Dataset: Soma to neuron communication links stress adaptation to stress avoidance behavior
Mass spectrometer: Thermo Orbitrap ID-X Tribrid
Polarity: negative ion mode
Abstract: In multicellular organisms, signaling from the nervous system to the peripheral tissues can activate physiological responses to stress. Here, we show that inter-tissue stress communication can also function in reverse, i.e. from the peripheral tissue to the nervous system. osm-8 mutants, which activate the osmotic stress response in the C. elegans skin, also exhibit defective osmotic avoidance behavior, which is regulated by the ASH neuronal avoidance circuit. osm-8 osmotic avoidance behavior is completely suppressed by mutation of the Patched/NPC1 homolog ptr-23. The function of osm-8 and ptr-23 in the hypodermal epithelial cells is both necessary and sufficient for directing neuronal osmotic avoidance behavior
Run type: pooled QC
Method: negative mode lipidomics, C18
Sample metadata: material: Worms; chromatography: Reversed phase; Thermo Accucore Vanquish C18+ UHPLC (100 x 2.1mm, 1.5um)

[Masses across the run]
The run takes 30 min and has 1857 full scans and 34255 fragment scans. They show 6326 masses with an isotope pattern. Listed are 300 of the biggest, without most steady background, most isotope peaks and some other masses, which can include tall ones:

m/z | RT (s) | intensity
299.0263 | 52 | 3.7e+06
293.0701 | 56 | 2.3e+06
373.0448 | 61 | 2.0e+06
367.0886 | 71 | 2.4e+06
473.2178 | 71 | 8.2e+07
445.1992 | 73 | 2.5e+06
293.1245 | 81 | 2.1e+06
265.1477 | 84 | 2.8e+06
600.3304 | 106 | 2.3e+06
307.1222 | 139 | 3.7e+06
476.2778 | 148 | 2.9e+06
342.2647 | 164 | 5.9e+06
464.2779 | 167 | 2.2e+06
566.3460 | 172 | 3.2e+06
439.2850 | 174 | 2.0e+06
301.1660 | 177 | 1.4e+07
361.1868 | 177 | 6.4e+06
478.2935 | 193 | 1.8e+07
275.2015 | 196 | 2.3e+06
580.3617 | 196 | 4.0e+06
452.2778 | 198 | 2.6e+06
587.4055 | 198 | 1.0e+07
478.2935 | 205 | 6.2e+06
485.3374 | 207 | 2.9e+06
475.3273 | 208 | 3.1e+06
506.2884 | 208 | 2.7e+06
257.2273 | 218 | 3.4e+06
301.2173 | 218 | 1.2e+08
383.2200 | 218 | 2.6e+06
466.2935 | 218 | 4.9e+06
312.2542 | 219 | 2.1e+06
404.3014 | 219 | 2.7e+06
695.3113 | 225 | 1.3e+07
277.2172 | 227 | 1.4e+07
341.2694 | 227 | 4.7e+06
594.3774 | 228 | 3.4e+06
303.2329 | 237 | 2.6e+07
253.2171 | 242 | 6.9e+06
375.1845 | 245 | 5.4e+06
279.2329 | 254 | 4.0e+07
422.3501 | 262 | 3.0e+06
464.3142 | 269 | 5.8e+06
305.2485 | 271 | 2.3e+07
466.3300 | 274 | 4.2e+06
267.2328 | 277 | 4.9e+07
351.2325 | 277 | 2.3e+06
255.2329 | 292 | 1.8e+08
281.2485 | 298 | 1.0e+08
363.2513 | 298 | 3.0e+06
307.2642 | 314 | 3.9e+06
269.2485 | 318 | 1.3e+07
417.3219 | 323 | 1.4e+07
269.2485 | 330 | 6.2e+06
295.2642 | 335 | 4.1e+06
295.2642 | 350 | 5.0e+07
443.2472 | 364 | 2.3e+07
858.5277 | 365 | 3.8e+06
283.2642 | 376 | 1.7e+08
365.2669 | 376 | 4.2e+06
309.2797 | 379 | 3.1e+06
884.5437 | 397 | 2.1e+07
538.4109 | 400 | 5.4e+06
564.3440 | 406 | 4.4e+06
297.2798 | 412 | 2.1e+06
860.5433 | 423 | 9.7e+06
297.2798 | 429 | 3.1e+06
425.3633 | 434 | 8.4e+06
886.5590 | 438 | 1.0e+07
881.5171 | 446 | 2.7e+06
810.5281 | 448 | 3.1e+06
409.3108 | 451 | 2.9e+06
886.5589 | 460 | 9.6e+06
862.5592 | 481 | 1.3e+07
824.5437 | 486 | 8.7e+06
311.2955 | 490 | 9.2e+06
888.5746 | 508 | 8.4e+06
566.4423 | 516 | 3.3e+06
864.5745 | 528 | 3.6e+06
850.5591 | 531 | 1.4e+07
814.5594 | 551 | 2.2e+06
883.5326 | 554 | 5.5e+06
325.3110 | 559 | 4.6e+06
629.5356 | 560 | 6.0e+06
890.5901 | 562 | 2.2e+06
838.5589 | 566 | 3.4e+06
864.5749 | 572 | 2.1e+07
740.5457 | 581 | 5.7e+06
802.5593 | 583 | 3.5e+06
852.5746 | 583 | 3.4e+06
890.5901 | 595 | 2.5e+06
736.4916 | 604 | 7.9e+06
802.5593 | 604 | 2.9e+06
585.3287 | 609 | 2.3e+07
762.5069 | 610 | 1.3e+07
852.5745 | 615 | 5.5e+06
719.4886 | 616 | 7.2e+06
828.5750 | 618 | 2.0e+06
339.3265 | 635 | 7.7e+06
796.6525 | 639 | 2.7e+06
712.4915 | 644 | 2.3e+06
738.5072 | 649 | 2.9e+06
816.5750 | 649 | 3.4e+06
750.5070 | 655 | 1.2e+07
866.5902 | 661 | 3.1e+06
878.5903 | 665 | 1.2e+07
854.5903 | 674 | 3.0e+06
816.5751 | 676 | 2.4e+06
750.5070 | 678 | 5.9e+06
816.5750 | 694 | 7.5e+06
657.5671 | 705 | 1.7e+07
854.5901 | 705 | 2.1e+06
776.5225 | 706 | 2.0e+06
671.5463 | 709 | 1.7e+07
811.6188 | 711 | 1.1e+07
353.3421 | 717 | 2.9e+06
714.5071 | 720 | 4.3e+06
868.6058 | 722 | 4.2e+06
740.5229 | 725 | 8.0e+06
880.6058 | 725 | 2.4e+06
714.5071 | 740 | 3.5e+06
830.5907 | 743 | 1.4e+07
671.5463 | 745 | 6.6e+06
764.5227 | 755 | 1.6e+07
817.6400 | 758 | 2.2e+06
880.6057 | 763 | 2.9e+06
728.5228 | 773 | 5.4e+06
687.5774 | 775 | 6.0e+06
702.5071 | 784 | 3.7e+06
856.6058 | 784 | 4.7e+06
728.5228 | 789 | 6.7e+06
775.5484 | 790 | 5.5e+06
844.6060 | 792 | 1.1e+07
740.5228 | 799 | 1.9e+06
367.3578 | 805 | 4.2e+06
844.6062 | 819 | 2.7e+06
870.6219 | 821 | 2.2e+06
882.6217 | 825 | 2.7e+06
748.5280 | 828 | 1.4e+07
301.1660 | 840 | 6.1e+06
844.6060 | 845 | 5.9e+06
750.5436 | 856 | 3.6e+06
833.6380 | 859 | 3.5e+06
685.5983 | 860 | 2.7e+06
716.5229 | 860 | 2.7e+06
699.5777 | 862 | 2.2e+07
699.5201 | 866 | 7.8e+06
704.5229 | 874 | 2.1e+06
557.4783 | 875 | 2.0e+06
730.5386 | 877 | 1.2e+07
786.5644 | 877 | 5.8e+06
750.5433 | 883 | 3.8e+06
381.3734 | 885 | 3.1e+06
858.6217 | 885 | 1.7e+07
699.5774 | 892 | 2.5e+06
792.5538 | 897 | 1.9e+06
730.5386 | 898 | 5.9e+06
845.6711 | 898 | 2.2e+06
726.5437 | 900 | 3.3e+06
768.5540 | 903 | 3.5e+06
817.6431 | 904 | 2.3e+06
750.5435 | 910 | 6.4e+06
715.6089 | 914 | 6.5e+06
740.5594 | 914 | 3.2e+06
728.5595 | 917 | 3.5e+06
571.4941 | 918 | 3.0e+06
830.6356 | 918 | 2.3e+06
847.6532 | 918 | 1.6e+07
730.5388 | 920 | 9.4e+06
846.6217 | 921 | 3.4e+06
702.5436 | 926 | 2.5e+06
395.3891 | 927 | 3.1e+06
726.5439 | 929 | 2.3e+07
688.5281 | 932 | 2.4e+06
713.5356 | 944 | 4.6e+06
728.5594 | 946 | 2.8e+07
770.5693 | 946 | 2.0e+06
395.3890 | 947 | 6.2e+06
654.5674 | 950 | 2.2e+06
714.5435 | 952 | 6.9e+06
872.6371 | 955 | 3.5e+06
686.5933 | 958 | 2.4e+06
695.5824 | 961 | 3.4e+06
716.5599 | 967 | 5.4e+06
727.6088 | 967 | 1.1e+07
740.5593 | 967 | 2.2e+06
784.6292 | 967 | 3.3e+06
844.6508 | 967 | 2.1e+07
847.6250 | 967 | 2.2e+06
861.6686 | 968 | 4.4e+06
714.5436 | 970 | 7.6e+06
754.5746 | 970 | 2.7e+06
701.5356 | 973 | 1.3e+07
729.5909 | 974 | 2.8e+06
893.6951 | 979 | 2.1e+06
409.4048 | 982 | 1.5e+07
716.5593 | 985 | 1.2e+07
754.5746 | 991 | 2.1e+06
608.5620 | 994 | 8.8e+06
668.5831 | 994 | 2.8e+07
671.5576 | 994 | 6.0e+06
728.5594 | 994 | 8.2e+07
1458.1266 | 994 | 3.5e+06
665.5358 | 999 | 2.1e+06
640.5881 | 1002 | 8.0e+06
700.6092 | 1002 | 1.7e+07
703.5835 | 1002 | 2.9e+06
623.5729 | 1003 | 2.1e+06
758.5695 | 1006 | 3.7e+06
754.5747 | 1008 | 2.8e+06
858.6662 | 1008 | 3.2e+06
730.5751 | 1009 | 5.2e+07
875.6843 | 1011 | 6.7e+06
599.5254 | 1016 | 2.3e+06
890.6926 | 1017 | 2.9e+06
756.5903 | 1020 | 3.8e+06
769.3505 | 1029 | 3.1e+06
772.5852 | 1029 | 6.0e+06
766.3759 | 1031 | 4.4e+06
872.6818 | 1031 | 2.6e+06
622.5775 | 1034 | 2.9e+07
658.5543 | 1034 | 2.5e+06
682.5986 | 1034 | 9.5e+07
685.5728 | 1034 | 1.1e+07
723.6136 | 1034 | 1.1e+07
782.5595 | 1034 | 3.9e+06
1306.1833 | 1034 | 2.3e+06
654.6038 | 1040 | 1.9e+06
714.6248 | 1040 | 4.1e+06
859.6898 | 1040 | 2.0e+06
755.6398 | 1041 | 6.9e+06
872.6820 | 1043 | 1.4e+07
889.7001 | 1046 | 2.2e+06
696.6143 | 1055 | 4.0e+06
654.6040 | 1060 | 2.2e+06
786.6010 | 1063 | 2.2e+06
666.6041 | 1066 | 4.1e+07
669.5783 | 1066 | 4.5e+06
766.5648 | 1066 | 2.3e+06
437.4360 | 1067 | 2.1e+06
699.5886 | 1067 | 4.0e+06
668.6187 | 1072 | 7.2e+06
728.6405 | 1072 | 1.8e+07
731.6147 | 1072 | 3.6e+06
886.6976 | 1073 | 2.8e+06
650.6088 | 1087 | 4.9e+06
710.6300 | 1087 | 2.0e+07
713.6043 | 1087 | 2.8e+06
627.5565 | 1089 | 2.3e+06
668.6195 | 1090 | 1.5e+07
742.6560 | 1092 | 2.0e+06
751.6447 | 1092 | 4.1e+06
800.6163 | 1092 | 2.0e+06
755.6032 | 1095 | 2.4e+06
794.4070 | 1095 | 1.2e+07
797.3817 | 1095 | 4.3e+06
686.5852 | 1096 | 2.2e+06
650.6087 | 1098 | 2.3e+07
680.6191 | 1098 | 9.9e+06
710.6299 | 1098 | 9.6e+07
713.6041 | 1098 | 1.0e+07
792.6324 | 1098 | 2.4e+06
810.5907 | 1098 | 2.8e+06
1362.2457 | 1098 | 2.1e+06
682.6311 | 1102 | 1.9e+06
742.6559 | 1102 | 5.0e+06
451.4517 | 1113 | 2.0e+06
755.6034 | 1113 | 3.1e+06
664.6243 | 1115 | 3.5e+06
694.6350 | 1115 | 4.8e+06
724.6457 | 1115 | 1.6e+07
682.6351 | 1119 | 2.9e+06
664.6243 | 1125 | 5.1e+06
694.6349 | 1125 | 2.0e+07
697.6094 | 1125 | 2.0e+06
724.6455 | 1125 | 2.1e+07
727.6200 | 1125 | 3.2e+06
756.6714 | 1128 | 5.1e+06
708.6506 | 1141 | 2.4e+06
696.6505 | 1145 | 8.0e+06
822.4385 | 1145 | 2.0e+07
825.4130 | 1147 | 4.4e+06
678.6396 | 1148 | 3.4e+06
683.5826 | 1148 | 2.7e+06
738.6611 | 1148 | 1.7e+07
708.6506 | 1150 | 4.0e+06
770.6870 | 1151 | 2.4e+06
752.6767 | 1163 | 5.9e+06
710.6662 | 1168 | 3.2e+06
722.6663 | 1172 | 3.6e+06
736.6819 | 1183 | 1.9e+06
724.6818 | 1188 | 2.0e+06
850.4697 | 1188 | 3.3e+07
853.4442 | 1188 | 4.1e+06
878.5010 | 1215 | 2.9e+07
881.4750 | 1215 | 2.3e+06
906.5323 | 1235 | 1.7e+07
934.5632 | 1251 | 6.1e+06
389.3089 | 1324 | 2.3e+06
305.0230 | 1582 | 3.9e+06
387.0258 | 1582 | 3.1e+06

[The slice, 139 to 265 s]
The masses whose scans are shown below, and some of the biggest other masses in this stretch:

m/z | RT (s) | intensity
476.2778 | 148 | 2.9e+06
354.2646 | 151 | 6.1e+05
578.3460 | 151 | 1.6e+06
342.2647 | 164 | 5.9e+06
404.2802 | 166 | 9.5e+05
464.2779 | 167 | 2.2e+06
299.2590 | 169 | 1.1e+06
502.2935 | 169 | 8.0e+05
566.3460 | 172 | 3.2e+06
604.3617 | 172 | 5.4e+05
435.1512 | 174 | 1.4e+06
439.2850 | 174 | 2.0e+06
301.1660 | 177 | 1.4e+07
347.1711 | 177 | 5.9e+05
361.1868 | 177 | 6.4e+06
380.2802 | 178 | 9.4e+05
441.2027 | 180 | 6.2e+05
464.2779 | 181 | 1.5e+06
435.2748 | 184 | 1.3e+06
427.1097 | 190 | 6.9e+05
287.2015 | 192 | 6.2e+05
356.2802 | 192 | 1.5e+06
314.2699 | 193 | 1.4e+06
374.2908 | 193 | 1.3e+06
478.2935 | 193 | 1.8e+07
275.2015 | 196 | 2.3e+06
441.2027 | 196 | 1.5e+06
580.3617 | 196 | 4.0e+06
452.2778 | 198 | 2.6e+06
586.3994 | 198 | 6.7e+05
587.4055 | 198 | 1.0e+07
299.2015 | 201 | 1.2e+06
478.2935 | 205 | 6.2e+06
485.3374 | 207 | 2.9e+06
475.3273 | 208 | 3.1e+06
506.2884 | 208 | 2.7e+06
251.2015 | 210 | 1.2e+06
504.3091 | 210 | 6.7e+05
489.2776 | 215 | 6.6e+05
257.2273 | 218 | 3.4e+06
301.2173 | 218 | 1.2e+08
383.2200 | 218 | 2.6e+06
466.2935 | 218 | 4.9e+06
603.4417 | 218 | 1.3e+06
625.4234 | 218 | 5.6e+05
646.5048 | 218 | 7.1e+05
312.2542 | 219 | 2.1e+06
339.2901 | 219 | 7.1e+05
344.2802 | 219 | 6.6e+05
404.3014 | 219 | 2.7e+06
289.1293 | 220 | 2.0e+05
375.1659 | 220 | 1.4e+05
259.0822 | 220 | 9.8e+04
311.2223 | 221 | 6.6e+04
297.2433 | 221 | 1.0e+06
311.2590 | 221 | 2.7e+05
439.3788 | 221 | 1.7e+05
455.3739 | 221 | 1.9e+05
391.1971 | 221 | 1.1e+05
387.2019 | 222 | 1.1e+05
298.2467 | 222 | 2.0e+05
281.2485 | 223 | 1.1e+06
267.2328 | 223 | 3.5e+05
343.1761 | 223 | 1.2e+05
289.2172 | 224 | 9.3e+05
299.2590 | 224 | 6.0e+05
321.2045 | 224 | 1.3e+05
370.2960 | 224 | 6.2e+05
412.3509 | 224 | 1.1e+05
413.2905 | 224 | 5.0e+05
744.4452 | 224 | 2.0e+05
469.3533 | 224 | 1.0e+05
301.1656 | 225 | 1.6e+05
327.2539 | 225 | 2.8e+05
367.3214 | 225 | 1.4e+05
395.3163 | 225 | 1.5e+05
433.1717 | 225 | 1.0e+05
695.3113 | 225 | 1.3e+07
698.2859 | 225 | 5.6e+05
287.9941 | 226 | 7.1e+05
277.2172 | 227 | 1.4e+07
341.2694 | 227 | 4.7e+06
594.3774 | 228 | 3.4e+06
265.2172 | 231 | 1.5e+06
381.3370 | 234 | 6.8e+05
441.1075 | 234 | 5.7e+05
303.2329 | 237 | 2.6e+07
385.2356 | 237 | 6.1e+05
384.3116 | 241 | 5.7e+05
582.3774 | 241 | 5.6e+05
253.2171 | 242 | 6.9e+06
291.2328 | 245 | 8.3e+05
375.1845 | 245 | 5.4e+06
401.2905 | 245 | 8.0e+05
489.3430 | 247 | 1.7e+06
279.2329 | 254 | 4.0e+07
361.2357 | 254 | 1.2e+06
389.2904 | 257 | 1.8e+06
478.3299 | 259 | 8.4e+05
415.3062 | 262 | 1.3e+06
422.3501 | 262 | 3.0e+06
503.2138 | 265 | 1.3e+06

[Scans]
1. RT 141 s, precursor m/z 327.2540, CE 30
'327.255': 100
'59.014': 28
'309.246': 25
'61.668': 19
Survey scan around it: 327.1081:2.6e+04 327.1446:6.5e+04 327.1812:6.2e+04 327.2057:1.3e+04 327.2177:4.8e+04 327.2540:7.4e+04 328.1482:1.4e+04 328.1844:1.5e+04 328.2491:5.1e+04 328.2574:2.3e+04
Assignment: The ion is C19H35O4-. The spectrum may be mixed.

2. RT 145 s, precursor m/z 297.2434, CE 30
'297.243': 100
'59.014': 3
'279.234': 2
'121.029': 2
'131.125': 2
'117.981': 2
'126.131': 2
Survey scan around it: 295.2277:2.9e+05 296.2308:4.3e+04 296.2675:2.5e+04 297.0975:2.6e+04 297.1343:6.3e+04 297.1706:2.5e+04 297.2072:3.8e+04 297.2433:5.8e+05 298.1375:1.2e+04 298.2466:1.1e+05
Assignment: The ion is C18H33O3-.

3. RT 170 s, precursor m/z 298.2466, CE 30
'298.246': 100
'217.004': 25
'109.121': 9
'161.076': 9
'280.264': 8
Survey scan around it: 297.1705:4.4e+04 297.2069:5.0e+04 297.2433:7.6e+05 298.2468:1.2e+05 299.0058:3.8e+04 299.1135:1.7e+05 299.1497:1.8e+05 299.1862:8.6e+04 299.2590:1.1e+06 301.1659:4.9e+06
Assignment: Best ion formula, uncertain: C18H33O3-. What was isolated is the M+1 isotope of that ion.

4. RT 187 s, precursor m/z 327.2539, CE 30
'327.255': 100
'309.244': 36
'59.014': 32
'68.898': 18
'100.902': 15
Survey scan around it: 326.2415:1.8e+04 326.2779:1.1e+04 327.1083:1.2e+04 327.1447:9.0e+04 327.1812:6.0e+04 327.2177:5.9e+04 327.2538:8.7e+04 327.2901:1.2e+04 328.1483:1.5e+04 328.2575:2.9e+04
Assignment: The ion is C19H35O4-. Confidence 0.99.
Annotated peaks: 59.014 C2H3O2-; 309.244 C19H33O3- (loss of H2O); 327.255 precursor

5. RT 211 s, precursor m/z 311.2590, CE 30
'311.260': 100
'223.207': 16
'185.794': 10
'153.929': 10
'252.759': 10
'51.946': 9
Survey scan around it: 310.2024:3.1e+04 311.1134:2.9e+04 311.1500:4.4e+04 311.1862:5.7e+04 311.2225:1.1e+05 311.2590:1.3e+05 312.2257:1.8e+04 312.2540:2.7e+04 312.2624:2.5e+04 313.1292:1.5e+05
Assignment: The ion is C19H35O3-. The spectrum may be mixed.

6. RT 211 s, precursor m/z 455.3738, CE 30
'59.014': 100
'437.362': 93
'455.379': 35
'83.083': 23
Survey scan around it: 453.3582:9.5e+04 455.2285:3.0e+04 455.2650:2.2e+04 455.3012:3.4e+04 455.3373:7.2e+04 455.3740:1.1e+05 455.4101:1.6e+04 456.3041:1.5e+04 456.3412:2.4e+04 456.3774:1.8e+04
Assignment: Best ion formula, uncertain: C27H51O5-. The spectrum may be mixed.

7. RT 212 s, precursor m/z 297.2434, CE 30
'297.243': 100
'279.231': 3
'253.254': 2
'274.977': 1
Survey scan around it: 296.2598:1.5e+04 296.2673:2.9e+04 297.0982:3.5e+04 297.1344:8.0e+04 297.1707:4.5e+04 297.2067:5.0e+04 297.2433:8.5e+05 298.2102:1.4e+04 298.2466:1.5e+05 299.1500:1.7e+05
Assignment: C18H33O3-; most likely C18H34O3 as [M-H]-. No structure assigned.

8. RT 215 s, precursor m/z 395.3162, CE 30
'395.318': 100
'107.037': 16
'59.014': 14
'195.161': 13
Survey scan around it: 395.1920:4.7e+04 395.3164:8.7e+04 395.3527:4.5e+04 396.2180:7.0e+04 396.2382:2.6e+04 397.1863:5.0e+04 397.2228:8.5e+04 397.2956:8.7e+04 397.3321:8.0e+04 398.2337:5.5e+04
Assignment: Best ion formula, uncertain: C24H43O4-. A better scan would help confirm this. The spectrum may be mixed.

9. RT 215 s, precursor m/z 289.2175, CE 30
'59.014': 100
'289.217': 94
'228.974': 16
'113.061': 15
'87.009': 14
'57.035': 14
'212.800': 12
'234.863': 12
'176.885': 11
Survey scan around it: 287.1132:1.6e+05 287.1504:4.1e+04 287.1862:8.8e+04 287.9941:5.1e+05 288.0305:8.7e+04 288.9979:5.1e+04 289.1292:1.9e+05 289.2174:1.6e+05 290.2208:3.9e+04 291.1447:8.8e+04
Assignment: The ion is C19H29O2-. A better scan would help confirm this. Confidence 0.91. The spectrum may be mixed.
Annotated peaks: 57.035 C3H5O-; 59.014 C2H3O2-; 113.061 C6H9O2- (loss of C13H20); 289.217 precursor

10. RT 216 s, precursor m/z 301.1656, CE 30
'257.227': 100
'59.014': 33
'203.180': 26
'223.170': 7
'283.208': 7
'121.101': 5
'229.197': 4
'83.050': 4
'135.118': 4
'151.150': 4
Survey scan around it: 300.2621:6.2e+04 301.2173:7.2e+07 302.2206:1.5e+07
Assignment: The ion is C15H25O6-. A better scan would help confirm this. The spectrum may be mixed.

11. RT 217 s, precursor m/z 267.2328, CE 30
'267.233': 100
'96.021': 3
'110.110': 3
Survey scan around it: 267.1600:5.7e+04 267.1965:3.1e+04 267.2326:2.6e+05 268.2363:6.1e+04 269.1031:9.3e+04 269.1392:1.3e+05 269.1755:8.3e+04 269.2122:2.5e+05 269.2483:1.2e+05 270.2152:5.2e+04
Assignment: Best ion formula, uncertain: C17H31O2-. A better scan would help confirm this.

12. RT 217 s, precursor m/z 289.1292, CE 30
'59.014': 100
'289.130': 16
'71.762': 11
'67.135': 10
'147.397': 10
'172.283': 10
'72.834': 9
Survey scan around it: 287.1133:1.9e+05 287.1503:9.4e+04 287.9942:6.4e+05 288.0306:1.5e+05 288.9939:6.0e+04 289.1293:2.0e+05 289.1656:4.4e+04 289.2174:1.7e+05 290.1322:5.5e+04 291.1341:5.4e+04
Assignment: The ion is C13H21O7-. A better scan would help confirm this. Confidence 0.97. The spectrum may be mixed.
Annotated peaks: 59.014 C2H3O2-; 289.130 precursor

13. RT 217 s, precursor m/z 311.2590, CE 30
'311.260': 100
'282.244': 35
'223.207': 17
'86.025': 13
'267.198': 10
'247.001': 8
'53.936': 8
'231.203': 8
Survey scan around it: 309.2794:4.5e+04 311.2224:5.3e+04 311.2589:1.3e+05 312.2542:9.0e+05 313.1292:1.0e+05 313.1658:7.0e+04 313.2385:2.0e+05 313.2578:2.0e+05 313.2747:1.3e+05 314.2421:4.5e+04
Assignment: Best ion formula, uncertain: C19H35O3-. A better scan would help confirm this.

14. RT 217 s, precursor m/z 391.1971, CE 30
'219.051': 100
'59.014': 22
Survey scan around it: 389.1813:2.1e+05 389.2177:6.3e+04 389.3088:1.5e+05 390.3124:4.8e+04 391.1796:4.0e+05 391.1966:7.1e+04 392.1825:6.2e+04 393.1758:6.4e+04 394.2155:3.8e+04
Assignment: Best ion formula, uncertain: C18H31O9-. A better scan would help confirm this. Confidence 0.81. The spectrum may be mixed.
Annotated peaks: 59.014 C2H3O2-; 219.051 C8H11O7- (loss of C10H20O2)

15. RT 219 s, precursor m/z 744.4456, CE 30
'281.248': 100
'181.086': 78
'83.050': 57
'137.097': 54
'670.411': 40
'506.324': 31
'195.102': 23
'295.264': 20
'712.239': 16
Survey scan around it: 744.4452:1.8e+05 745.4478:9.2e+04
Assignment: Best ion formula, uncertain: C38H67NO11P-. Confidence 0.79.
Annotated peaks: 83.050 C5H7O-; 137.097 C9H13O-; 181.086 C10H13O3-; 195.102 C11H15O3-; 281.248 C18H33O2-; 295.264 C19H35O2-; 506.324 C25H49NO7P-

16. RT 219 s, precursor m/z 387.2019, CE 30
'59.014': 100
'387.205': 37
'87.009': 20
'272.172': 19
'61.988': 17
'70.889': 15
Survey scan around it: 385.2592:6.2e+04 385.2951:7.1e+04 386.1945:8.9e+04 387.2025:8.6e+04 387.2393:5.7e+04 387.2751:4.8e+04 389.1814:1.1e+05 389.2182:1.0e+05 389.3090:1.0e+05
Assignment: Best ion formula, uncertain: C19H31O8-. Confidence 0.85. The spectrum may be mixed.
Annotated peaks: 59.014 C2H3O2-; 87.009 C3H3O3-; 387.205 precursor

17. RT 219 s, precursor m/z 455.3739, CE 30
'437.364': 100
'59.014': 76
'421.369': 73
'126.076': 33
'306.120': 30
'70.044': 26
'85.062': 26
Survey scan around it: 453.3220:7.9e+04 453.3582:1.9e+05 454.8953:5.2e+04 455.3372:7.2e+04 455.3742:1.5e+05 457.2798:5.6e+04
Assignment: The ion is C27H51O5-.

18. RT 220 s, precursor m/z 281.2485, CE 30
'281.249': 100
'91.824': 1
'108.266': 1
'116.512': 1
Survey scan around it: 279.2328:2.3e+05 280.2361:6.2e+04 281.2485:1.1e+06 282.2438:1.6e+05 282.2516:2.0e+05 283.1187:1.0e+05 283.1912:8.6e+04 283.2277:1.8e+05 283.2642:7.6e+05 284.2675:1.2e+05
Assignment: The ion is C18H33O2-. A better scan would help confirm this.

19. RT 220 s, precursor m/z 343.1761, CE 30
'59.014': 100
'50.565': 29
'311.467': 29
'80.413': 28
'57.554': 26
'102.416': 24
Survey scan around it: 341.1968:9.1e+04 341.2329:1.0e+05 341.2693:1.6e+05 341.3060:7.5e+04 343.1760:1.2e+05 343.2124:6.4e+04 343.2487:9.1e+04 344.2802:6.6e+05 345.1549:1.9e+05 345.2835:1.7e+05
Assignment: The ion is C17H27O7-. A better scan would help confirm this. The spectrum may be mixed.

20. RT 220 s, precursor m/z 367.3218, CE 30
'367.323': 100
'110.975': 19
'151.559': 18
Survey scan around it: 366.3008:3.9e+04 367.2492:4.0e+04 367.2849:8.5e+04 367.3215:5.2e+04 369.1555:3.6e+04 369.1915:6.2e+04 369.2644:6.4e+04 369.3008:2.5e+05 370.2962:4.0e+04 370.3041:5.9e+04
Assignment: The ion is C23H43O3-. A better scan would help confirm this. The spectrum may be mixed.

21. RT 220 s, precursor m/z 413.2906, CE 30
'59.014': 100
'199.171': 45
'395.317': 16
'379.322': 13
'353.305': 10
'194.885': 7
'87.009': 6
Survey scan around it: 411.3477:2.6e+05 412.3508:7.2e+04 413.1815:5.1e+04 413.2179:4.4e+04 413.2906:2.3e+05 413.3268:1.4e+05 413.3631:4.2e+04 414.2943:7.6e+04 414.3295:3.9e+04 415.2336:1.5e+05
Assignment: Best ion formula, uncertain: C23H41O6-. A better scan would help confirm this. Confidence 0.88. The spectrum may be mixed.
Annotated peaks: 59.014 C2H3O2-; 87.009 C3H3O3-; 199.171 C12H23O2-

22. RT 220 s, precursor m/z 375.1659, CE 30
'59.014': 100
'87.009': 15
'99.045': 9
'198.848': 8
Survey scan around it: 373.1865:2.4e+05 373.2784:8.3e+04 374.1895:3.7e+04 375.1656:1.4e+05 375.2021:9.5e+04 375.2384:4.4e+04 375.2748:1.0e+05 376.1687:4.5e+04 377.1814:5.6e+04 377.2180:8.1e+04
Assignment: Best ion formula, uncertain: C17H27O9-. Confidence 0.62. The spectrum may be mixed.
Annotated peaks: 59.014 C2H3O2-; 87.009 C3H3O3-; 99.045 C5H7O2-

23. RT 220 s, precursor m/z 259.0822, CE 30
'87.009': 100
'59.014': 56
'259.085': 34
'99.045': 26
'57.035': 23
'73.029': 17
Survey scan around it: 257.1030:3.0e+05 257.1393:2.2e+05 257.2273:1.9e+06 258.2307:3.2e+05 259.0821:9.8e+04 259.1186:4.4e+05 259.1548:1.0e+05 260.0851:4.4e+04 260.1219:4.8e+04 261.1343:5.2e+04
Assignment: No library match. Formula: undetermined. The spectrum may be mixed.

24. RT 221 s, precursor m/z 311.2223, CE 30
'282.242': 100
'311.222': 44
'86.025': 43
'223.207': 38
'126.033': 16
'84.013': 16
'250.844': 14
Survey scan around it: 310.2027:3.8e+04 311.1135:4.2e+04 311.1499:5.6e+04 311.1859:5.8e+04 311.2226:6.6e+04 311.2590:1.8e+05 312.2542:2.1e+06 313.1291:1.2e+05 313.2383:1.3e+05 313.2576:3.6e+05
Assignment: Best ion formula, uncertain: C18H31O4-. A better scan would help confirm this. The spectrum may be mixed.

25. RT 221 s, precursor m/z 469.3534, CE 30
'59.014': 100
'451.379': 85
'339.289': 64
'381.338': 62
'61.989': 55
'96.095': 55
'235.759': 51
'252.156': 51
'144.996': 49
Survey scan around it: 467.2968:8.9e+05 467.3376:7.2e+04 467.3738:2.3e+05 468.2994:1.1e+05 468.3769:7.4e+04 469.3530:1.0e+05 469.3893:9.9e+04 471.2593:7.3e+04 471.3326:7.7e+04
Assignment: Best ion formula, uncertain: C27H49O6-. A better scan would help confirm this.

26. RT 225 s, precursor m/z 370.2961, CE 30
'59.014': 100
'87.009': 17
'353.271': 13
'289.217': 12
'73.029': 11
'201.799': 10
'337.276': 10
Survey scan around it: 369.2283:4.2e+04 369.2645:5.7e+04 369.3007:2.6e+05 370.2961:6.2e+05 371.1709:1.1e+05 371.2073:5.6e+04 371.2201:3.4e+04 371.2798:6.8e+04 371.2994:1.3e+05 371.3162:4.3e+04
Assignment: The ion is C21H40NO4-. Confidence 0.97.
Annotated peaks: 59.014 C2H3O2-; 73.029 C3H5O2-; 87.009 C3H3O3-; 289.217 C19H29O2-; 353.271 C21H37O4- (loss of NH3)

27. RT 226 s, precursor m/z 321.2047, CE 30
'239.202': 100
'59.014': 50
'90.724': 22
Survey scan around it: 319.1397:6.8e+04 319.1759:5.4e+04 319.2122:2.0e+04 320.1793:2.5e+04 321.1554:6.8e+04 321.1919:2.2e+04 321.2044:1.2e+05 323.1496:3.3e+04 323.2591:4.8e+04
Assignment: C17H30NaO4-; most likely C16H30O2 as [M-H+HCOONa]-. No structure assigned. Another ion of the same compound would help confirm this. Confidence 0.72.
Annotated peaks: 59.014 C2H3O2-; 239.202 C15H27O2- (loss of C2H3NaO2)

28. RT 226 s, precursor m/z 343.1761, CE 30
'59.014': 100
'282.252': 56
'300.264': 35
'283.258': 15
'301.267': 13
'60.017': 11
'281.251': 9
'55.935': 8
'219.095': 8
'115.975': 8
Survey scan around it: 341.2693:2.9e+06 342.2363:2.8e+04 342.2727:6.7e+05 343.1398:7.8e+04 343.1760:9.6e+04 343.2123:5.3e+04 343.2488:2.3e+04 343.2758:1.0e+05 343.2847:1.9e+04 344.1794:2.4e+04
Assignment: The ion is C17H27O7-. A better scan would help confirm this. Some main peaks are unassigned, so the spectrum may be mixed. The spectrum may be mixed.

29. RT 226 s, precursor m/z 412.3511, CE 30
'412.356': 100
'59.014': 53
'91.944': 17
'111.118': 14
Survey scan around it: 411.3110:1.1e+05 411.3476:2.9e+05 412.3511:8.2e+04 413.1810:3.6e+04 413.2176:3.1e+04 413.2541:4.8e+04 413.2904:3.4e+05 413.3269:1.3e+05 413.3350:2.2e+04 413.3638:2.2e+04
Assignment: The ion is C25H47O4-. What was isolated is the M+1 isotope of that ion. Confidence 0.92.

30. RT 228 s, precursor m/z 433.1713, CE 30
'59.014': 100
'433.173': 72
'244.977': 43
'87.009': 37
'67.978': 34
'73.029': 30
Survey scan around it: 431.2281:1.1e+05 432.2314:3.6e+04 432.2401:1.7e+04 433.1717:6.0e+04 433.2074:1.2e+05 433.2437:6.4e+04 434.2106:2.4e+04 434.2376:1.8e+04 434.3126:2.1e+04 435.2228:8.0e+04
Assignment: Best ion formula, uncertain: C19H29O11-. Confidence 0.83. The spectrum may be mixed.
Annotated peaks: 59.014 C2H3O2-; 73.029 C3H5O2-; 87.009 C3H3O3-; 433.173 precursor

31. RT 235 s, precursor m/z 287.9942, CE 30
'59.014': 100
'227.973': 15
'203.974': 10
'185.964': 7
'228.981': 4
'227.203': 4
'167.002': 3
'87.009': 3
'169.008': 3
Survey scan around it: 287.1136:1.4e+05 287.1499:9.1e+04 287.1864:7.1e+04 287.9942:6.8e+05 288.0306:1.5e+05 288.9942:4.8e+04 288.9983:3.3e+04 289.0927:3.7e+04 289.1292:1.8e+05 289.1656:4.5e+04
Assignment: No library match. Tentative formulas, best first: C8H8N3O5P2-, score 0.49; C6H11NO8PS-, score 0.13. Losses from the precursor: C2H4O2 to 227.973.

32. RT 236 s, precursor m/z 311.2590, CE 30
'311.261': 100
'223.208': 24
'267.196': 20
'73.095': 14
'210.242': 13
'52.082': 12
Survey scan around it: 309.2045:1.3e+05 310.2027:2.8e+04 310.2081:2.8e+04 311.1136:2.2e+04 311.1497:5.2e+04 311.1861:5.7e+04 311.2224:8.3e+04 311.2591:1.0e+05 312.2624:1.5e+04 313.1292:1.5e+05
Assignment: Best ion formula, uncertain: C19H35O3-. The spectrum may be mixed.

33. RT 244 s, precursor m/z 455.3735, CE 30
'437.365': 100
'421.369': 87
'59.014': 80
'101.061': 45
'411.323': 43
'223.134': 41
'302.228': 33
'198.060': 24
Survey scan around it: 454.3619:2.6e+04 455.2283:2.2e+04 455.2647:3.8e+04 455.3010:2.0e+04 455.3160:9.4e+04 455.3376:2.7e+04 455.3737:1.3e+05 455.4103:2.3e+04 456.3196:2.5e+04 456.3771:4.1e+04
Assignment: The ion is C27H51O5-. Confidence 0.91.
Annotated peaks: 59.014 C2H3O2-; 101.061 C5H9O2-; 223.134 C13H19O3-; 437.365 C27H49O4- (loss of H2O)

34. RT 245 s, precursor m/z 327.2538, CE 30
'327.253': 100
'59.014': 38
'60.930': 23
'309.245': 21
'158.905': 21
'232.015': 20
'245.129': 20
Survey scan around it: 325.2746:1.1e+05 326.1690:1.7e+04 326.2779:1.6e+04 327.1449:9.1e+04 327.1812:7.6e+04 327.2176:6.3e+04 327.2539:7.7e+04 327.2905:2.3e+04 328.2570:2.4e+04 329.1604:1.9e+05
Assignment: Best ion formula, uncertain: C19H35O4-. The spectrum may be mixed.

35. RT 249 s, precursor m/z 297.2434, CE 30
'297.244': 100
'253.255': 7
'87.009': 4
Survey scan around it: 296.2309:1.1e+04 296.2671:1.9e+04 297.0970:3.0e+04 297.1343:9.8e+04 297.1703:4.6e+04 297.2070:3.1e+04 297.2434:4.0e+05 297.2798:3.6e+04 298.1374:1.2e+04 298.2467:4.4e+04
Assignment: The ion is C18H33O3-. A better scan would help confirm this.

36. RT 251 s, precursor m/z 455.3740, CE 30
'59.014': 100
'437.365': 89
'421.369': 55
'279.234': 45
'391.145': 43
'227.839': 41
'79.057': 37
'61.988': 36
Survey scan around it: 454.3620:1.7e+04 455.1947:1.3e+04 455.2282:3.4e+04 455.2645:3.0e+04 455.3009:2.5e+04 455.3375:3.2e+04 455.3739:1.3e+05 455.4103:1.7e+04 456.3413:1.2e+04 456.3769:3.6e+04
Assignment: Best ion formula, uncertain: C27H51O5-. Confidence 0.62. The spectrum may be mixed.
Annotated peaks: 59.014 C2H3O2-; 279.234 C18H31O2- (loss of C9H20O3); 437.365 C27H49O4- (loss of H2O)

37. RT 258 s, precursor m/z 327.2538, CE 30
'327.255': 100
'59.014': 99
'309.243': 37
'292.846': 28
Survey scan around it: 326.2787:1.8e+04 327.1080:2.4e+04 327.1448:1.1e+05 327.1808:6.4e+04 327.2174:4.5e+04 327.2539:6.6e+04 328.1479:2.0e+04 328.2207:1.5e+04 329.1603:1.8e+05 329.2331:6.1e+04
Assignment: The ion is C19H35O4-. Confidence 0.99.
Annotated peaks: 59.014 C2H3O2-; 309.243 C19H33O3- (loss of H2O); 327.255 precursor

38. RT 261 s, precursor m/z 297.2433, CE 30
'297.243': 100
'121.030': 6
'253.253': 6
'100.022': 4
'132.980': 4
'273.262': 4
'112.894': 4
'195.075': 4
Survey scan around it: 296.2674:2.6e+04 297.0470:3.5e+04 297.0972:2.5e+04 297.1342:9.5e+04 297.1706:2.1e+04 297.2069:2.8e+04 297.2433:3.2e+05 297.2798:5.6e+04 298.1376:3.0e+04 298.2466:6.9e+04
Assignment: Best ion formula, uncertain: C18H33O3-.

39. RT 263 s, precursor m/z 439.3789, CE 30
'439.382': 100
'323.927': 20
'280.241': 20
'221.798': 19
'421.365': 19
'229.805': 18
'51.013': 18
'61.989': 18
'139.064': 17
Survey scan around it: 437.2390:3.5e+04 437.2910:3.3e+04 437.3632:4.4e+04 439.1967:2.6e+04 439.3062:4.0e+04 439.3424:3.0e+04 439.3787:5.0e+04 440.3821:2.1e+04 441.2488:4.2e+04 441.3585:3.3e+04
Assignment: The ion is C27H51O4-. A better scan would help confirm this. The spectrum may be mixed.

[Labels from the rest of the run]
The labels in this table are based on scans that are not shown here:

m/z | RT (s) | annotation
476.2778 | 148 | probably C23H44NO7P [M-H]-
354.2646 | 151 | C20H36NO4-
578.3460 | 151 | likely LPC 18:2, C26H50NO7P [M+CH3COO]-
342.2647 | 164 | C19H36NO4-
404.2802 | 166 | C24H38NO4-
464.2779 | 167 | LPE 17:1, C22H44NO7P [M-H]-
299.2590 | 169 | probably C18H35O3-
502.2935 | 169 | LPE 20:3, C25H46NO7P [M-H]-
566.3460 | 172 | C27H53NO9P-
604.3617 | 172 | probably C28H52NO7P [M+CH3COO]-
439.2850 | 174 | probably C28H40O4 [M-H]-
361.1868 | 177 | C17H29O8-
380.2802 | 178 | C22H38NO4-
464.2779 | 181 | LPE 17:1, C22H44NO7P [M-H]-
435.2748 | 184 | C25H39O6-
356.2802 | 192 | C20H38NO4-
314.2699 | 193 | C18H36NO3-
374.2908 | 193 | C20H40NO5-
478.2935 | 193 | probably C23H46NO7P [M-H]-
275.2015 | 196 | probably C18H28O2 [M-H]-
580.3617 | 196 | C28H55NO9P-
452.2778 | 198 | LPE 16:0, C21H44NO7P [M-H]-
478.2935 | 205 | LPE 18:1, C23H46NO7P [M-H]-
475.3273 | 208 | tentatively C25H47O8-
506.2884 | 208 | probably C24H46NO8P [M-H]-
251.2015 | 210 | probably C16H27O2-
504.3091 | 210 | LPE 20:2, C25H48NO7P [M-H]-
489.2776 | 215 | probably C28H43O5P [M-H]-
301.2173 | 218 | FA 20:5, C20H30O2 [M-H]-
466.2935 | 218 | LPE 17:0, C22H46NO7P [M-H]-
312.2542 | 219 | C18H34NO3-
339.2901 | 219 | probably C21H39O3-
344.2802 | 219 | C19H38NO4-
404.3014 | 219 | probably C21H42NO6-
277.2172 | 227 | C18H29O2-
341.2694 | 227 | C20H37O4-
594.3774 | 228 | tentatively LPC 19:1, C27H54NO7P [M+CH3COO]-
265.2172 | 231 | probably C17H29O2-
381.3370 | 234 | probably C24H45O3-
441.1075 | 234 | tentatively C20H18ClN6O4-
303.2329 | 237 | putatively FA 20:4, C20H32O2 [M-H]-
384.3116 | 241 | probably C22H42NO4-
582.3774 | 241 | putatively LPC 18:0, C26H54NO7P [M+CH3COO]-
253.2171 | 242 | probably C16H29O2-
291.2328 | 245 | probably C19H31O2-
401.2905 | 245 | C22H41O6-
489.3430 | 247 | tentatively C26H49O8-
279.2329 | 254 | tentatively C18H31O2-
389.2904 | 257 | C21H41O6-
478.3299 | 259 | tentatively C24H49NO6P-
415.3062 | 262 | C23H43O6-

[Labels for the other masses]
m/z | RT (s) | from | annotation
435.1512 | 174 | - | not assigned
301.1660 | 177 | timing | probably [M-H]- of the molecule that gives 361.1868 (C15H26O6)
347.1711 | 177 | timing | probably [M+HCOO]- of the molecule that gives 361.1868 (C15H26O6)
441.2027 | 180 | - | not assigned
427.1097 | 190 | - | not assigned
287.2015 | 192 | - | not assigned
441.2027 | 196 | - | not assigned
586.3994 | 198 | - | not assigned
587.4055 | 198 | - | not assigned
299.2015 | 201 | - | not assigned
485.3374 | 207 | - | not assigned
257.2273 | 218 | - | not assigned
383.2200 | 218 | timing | probably [M-H+CH3COONa]- of the molecule that gives 301.2173 (FA 20:5)
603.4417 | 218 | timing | probably [2M-H]- of the molecule that gives 301.2173 (FA 20:5)
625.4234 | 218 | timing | probably [2M+Na-2H]- of the molecule that gives 301.2173 (FA 20:5)
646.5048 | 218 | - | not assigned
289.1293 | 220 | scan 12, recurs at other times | probably C13H21O7- (the spectrum may be mixed) (perhaps background, or a peak's tail)
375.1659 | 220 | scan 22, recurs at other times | tentatively C17H27O9- (the spectrum may be mixed) (perhaps background, or a peak's tail)
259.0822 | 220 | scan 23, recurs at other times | not assigned (perhaps background, or a peak's tail)
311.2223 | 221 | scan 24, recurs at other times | tentatively C18H31O4- (the spectrum may be mixed) (perhaps background, or a peak's tail)
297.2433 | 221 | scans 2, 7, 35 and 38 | probably C18H34O3 [M-H]-
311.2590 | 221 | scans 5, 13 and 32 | probably C19H35O3- (the spectrum may be mixed)
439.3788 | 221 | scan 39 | probably C27H51O4- (the spectrum may be mixed)
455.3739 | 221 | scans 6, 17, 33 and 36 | tentatively C27H51O5- (the spectrum may be mixed)
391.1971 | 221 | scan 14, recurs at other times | tentatively C18H31O9- (the spectrum may be mixed) (perhaps background, or a peak's tail)
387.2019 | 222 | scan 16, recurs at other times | tentatively C19H31O8- (the spectrum may be mixed) (perhaps background, or a peak's tail)
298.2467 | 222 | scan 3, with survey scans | probably an isotope peak of 297.2433
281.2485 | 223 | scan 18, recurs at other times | probably C18H33O2- (perhaps background, or a peak's tail)
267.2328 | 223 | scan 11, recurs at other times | tentatively C17H31O2- (perhaps background, or a peak's tail)
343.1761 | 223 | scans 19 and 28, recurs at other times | probably C17H27O7- (the spectrum may be mixed) (perhaps background, or a peak's tail)
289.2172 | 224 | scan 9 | probably C19H29O2- (the spectrum may be mixed)
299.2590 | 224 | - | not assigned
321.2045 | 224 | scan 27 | probably C16H30O2 [M-H+HCOONa]-
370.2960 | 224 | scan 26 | C21H40NO4-
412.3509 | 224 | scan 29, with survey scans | probably an isotope peak of 411.3476
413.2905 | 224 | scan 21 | tentatively C23H41O6- (the spectrum may be mixed)
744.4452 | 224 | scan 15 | tentatively C38H67NO11P-
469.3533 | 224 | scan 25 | tentatively C27H49O6-
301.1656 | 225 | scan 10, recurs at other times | probably C15H25O6- (the spectrum may be mixed) (perhaps background, or a peak's tail)
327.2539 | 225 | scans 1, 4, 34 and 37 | probably C19H35O4- (the spectrum may be mixed)
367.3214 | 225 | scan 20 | probably C23H43O3- (the spectrum may be mixed)
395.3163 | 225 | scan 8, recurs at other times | tentatively C24H43O4- (the spectrum may be mixed) (perhaps background, or a peak's tail)
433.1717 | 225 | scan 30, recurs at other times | tentatively C19H29O11- (the spectrum may be mixed) (perhaps background, or a peak's tail)
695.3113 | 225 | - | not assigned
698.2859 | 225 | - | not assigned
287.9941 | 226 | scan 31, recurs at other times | not assigned (perhaps background, or a peak's tail)
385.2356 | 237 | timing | probably [M-H+CH3COONa]- of the molecule that gives 303.2329 (putatively FA 20:4)
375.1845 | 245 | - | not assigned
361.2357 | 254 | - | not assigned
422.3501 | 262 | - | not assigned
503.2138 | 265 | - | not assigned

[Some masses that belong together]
- At 177 s, 3 masses probably come from one molecule, C15H26O6: 361.1868 [M+CH3COO]-, 301.1660 [M-H]- and 347.1711 [M+HCOO]-.
- At 218 s, 4 masses probably come from one molecule, FA 20:5 (C20H30O2): 301.2173 [M-H]-, 383.2200 [M-H+CH3COONa]-, 603.4417 [2M-H]- and 625.4234 [2M+Na-2H]-.
- At 237 s, 2 masses probably come from one molecule, putatively FA 20:4 (C20H32O2): 303.2329 [M-H]- and 385.2356 [M-H+CH3COONa]-.